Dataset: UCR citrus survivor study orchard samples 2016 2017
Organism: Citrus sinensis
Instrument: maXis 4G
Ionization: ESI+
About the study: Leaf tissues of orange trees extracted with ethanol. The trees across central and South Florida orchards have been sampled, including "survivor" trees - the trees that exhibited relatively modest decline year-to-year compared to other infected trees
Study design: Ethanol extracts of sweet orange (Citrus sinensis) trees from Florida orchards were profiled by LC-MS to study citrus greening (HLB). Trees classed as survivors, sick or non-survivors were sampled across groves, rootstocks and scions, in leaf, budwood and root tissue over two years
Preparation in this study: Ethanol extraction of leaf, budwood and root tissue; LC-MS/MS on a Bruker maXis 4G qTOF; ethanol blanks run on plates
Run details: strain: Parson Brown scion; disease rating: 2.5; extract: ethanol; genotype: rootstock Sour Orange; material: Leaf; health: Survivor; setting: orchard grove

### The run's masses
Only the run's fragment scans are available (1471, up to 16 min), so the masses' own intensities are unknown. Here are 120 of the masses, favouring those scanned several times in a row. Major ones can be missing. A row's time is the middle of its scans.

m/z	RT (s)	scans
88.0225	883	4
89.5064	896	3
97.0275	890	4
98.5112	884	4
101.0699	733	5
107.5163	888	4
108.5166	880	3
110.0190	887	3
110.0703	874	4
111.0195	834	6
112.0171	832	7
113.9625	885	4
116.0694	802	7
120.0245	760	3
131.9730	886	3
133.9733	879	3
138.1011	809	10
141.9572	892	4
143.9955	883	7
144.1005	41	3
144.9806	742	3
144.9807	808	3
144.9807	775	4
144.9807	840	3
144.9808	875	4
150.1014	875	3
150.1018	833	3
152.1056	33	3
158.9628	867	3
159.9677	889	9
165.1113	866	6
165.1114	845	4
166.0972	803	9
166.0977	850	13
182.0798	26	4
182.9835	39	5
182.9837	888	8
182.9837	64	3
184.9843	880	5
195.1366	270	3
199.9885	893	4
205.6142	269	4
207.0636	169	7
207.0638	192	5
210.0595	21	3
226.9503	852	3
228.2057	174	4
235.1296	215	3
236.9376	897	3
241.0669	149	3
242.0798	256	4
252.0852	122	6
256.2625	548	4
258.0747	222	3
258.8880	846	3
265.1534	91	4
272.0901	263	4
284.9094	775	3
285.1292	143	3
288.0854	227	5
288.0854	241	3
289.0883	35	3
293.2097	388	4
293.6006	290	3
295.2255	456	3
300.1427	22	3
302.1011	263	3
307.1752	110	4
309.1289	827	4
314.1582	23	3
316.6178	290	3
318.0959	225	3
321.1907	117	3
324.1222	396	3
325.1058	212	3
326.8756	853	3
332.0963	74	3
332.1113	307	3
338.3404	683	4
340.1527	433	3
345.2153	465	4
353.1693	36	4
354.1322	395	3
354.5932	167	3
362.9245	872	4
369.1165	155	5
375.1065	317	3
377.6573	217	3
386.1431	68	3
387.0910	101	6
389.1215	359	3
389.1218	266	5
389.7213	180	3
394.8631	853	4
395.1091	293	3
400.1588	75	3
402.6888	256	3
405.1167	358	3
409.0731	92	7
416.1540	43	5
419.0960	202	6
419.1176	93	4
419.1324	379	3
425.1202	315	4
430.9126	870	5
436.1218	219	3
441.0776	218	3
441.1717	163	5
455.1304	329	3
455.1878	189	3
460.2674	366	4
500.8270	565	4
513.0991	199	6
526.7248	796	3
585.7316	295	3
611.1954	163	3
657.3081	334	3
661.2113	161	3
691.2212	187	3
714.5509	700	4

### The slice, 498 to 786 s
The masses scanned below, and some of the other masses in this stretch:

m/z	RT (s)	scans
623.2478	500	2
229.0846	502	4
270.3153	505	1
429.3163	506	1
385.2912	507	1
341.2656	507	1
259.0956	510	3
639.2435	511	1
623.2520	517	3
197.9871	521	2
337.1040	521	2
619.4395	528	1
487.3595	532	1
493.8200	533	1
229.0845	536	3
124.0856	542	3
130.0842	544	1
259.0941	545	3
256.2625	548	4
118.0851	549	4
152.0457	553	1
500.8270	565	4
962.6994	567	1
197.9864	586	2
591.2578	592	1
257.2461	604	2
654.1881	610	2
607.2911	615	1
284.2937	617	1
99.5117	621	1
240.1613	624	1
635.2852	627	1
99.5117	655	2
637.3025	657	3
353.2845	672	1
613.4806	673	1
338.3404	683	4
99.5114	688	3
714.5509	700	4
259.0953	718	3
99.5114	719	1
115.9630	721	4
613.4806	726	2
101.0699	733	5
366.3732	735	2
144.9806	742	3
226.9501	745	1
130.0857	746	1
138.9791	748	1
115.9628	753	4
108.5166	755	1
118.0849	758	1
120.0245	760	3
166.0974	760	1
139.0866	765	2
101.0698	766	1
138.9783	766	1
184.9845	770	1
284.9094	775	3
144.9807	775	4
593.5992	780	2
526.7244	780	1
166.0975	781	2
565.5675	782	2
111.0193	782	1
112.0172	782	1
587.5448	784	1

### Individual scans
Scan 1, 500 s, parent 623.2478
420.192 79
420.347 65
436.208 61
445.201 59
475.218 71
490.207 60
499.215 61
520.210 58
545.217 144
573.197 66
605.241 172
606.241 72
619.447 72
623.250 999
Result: Ion formula probably C35H35N4O7+. This scan alone may not settle the call.

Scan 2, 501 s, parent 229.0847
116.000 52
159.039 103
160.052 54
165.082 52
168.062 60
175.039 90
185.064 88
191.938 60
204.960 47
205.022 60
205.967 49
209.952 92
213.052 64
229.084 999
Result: Ion formula probably C14H13O3+.

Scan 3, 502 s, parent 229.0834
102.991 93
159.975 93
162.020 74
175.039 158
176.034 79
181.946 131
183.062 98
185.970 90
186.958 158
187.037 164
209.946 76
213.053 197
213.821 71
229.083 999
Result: Ion formula C14H13O3+; adduct and structure open. This scan alone may not settle the call.

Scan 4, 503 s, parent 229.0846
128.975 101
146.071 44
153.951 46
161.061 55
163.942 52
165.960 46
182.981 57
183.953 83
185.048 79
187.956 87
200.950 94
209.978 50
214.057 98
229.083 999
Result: Ion formula probably C14H13O3+. This scan alone may not settle the call.

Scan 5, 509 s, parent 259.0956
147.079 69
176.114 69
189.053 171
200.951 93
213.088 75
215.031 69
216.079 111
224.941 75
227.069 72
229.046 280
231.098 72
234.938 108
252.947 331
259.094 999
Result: Likely formula C15H14O4 ([M+H]+, ion C15H15O4+).

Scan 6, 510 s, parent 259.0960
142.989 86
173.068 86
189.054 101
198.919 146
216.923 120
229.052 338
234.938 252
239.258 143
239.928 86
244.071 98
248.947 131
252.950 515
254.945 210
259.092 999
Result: Ion formula C15H15O4+; adduct and structure open. This scan alone may not settle the call. Some main peaks are unassigned, so the spectrum may be mixed.

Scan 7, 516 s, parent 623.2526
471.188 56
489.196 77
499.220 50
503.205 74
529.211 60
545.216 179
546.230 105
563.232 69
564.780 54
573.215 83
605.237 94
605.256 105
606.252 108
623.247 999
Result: Losses from the precursor: H2O to 605.237, C2H4O2 to 563.232.

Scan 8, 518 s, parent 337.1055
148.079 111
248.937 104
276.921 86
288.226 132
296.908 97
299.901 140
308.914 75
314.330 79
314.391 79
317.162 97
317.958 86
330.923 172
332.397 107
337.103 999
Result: Ion formula probably C18H18NaO5+. This scan alone may not settle the call.

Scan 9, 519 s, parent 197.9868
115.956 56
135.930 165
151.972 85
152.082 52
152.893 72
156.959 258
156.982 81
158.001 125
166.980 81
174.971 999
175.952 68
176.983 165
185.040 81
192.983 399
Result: Reads as inorganic or metal-containing ion.

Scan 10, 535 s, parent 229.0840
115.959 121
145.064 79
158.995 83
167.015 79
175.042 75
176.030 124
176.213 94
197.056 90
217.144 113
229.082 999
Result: Ion formula C14H13O3+; adduct and structure open. This scan alone may not settle the call.

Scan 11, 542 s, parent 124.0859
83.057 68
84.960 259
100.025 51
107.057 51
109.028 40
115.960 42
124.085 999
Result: Likely formula C6H9N3 ([M+H]+, ion C6H10N3+).

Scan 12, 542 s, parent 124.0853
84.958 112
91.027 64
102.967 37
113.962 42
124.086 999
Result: Ion formula probably C6H10N3+. This scan alone may not settle the call.

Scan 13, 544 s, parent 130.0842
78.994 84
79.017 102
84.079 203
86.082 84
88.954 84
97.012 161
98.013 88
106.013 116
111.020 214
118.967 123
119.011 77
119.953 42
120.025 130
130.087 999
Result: Losses from the precursor: CH2O2 to 84.079. Small ions: 84.079 C5H10N+. Possible markers: 84.079 (lysine or pipecolate immonium).

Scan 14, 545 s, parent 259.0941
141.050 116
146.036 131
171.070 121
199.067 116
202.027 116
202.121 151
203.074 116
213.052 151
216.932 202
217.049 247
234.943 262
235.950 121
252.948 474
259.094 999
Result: Ion formula C15H15O4+; adduct and structure open. This scan alone may not settle the call. Some main peaks are unassigned, so the spectrum may be mixed.

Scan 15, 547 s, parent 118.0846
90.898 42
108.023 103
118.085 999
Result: Ion formula probably C5H12NO2+. This scan alone may not settle the call.

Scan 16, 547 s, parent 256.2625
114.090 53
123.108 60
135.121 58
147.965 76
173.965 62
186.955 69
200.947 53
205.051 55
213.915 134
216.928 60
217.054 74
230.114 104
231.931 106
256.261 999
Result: Ion formula probably C16H34NO+. This scan alone may not settle the call.

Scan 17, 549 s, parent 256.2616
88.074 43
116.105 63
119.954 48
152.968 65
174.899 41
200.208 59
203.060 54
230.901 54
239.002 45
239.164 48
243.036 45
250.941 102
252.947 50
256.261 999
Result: Ion formula probably C16H34NO+. This scan alone may not settle the call.

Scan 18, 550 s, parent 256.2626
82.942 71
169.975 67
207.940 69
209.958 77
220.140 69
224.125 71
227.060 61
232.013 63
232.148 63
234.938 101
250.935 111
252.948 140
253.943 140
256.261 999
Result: Ion formula probably C16H34NO+. This scan alone may not settle the call.

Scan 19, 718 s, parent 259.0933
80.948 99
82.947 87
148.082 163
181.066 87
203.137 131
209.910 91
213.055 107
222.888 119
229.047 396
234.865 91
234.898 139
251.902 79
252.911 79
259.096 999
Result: Ion formula C15H15O4+; adduct and structure open. This scan alone may not settle the call.

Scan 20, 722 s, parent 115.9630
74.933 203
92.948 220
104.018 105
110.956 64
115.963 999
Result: Reads as inorganic or metal-containing ion. This scan alone may not settle the call.

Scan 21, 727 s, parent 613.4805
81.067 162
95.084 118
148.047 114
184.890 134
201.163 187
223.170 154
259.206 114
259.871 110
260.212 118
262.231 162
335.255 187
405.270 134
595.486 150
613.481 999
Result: Ion formula probably C39H65O5+.

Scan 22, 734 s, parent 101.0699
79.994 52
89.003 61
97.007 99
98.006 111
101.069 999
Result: Ion formula probably C4H9N2O+.

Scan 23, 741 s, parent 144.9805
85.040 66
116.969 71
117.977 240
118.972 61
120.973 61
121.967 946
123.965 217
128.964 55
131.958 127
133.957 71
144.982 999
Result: Reads as inorganic or metal-containing ion.

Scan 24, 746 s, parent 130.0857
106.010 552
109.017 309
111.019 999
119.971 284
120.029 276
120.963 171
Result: Ion formula C6H12NO2+; adduct and structure open. Some main peaks are unassigned, so the spectrum may be mixed.

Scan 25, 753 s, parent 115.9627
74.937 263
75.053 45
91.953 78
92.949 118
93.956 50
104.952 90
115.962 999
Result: Reads as inorganic or metal-containing ion.

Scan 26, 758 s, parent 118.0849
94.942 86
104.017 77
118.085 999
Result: Ion formula probably C5H12NO2+.

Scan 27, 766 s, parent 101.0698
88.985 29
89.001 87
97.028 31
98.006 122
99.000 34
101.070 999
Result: Ion formula probably C4H9N2O+. This scan alone may not settle the call.

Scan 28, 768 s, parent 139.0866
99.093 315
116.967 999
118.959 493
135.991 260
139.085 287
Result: Ion formula probably C7H11N2O+. This scan alone may not settle the call.

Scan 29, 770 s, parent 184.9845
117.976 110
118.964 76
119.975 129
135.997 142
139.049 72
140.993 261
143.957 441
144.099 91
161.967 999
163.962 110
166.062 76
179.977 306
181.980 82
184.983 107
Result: Reads as inorganic or metal-containing ion.

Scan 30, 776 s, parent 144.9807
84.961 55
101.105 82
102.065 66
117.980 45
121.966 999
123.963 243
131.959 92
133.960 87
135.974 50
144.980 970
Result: Reads as inorganic or metal-containing ion.

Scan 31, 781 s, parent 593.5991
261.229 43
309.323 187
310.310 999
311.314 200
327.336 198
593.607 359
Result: Likely CCCCCCCCCCCCCCCCCC(=O)NCCNC(=O)CCCCCCCCCCCCCCCCC or a close isomer (C38H76N2O2, [M+H]+). Class: Fatty Acyls.
Fragment ions: 327.336: C20H43N2O+; 310.310: C20H40NO+; 309.323: C20H41N2+; 261.229: C17H29N2+

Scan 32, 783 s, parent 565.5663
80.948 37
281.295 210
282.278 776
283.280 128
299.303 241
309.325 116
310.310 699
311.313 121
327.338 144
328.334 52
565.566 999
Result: Likely N-[2-(hexadecanoylamino)ethyl]octadecanamide, CCCCCCCCCCCCCCCCCC(=O)NCCNC(=O)CCCCCCCCCCCCCCC or a close isomer (C36H72N2O2, [M+H]+). Class: Fatty Acyls. This scan alone may not settle the call.
Fragment ions: 565.566: precursor; 310.310: C20H40NO+; 309.325: C20H41N2+; 299.303: C18H39N2O+; 282.278: C18H36NO+

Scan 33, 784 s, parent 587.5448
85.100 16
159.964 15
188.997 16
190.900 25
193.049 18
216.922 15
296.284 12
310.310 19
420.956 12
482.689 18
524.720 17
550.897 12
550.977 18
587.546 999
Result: Comes out with scan 32, and the two masses fit one molecule, C36H72N2O2, as [M+H]+ there and [M+Na]+ here. That would make the ion C36H72N2NaO2+.

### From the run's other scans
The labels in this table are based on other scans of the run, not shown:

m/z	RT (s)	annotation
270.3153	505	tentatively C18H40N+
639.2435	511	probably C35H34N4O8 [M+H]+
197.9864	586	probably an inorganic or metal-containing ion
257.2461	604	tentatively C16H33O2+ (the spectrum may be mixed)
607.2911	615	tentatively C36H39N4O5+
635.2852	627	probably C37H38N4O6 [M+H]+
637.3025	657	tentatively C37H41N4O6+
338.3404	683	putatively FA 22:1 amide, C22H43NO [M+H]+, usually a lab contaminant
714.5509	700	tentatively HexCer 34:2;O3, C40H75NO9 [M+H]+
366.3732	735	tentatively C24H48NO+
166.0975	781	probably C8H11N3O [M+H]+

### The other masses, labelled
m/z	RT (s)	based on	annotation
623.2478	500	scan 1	tentatively C35H35N4O7+
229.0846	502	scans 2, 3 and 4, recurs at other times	tentatively C14H13O3+ (perhaps background, or a peak's tail)
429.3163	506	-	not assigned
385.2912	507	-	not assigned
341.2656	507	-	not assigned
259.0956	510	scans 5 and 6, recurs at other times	probably C15H14O4 [M+H]+ (perhaps background, or a peak's tail)
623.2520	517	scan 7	not assigned
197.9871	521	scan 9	probably an inorganic or metal-containing ion
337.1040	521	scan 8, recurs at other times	tentatively C18H18NaO5+ (perhaps background, or a peak's tail)
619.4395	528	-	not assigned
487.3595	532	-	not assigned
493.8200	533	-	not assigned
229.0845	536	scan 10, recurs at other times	probably C14H13O3+ (perhaps background, or a peak's tail)
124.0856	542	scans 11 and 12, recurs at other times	probably C6H9N3 [M+H]+ (perhaps background, or a peak's tail)
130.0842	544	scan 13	not assigned
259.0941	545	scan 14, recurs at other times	probably C15H15O4+ (the spectrum may be mixed) (perhaps background, or a peak's tail)
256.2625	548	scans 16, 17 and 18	tentatively C16H34NO+
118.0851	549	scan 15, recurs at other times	tentatively C5H12NO2+ (perhaps background, or a peak's tail)
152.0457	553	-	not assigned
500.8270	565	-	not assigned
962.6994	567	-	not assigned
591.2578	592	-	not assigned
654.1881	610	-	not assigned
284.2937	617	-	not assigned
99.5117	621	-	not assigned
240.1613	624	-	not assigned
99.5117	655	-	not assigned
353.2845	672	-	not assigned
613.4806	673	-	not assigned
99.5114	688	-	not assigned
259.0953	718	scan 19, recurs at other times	probably C15H15O4+ (perhaps background, or a peak's tail)
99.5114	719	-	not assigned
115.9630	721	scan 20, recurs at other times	probably an inorganic or metal-containing ion (perhaps background, or a peak's tail)
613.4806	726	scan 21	tentatively C39H65O5+
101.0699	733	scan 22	tentatively C4H9N2O+
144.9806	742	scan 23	probably an inorganic or metal-containing ion
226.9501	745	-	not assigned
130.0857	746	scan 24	probably C6H12NO2+ (the spectrum may be mixed)
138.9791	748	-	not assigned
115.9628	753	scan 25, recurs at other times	probably an inorganic or metal-containing ion (perhaps background, or a peak's tail)
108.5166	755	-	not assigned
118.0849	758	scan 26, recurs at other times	tentatively C5H12NO2+ (perhaps background, or a peak's tail)
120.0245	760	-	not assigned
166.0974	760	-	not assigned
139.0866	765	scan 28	tentatively C7H11N2O+
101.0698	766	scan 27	tentatively C4H9N2O+
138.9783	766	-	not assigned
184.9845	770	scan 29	probably an inorganic or metal-containing ion
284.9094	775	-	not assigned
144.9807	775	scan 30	probably an inorganic or metal-containing ion
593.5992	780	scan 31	likely CCCCCCCCCCCCCCCCCC(=O)NCCNC(=O)CCCCCCCCCCCCCCCCC or an isomer, C38H76N2O2 [M+H]+, usually a lab contaminant
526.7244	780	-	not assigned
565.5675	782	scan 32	likely N-[2-(hexadecanoylamino)ethyl]octadecanamide or an isomer, C36H72N2O2 [M+H]+, usually a lab contaminant
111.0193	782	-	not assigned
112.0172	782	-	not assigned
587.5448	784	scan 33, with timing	probably [M+Na]+ of the molecule that gives 565.5675 (likely N-[2-(hexadecanoylamino)ethyl]octadecanamide or an isomer), usually a lab contaminant

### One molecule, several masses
- At 782 s, 2 masses probably come from one molecule, likely N-[2-(hexadecanoylamino)ethyl]octadecanamide or an isomer (C36H72N2O2), usually a lab contaminant: 565.5675 [M+H]+ and 587.5448 [M+Na]+.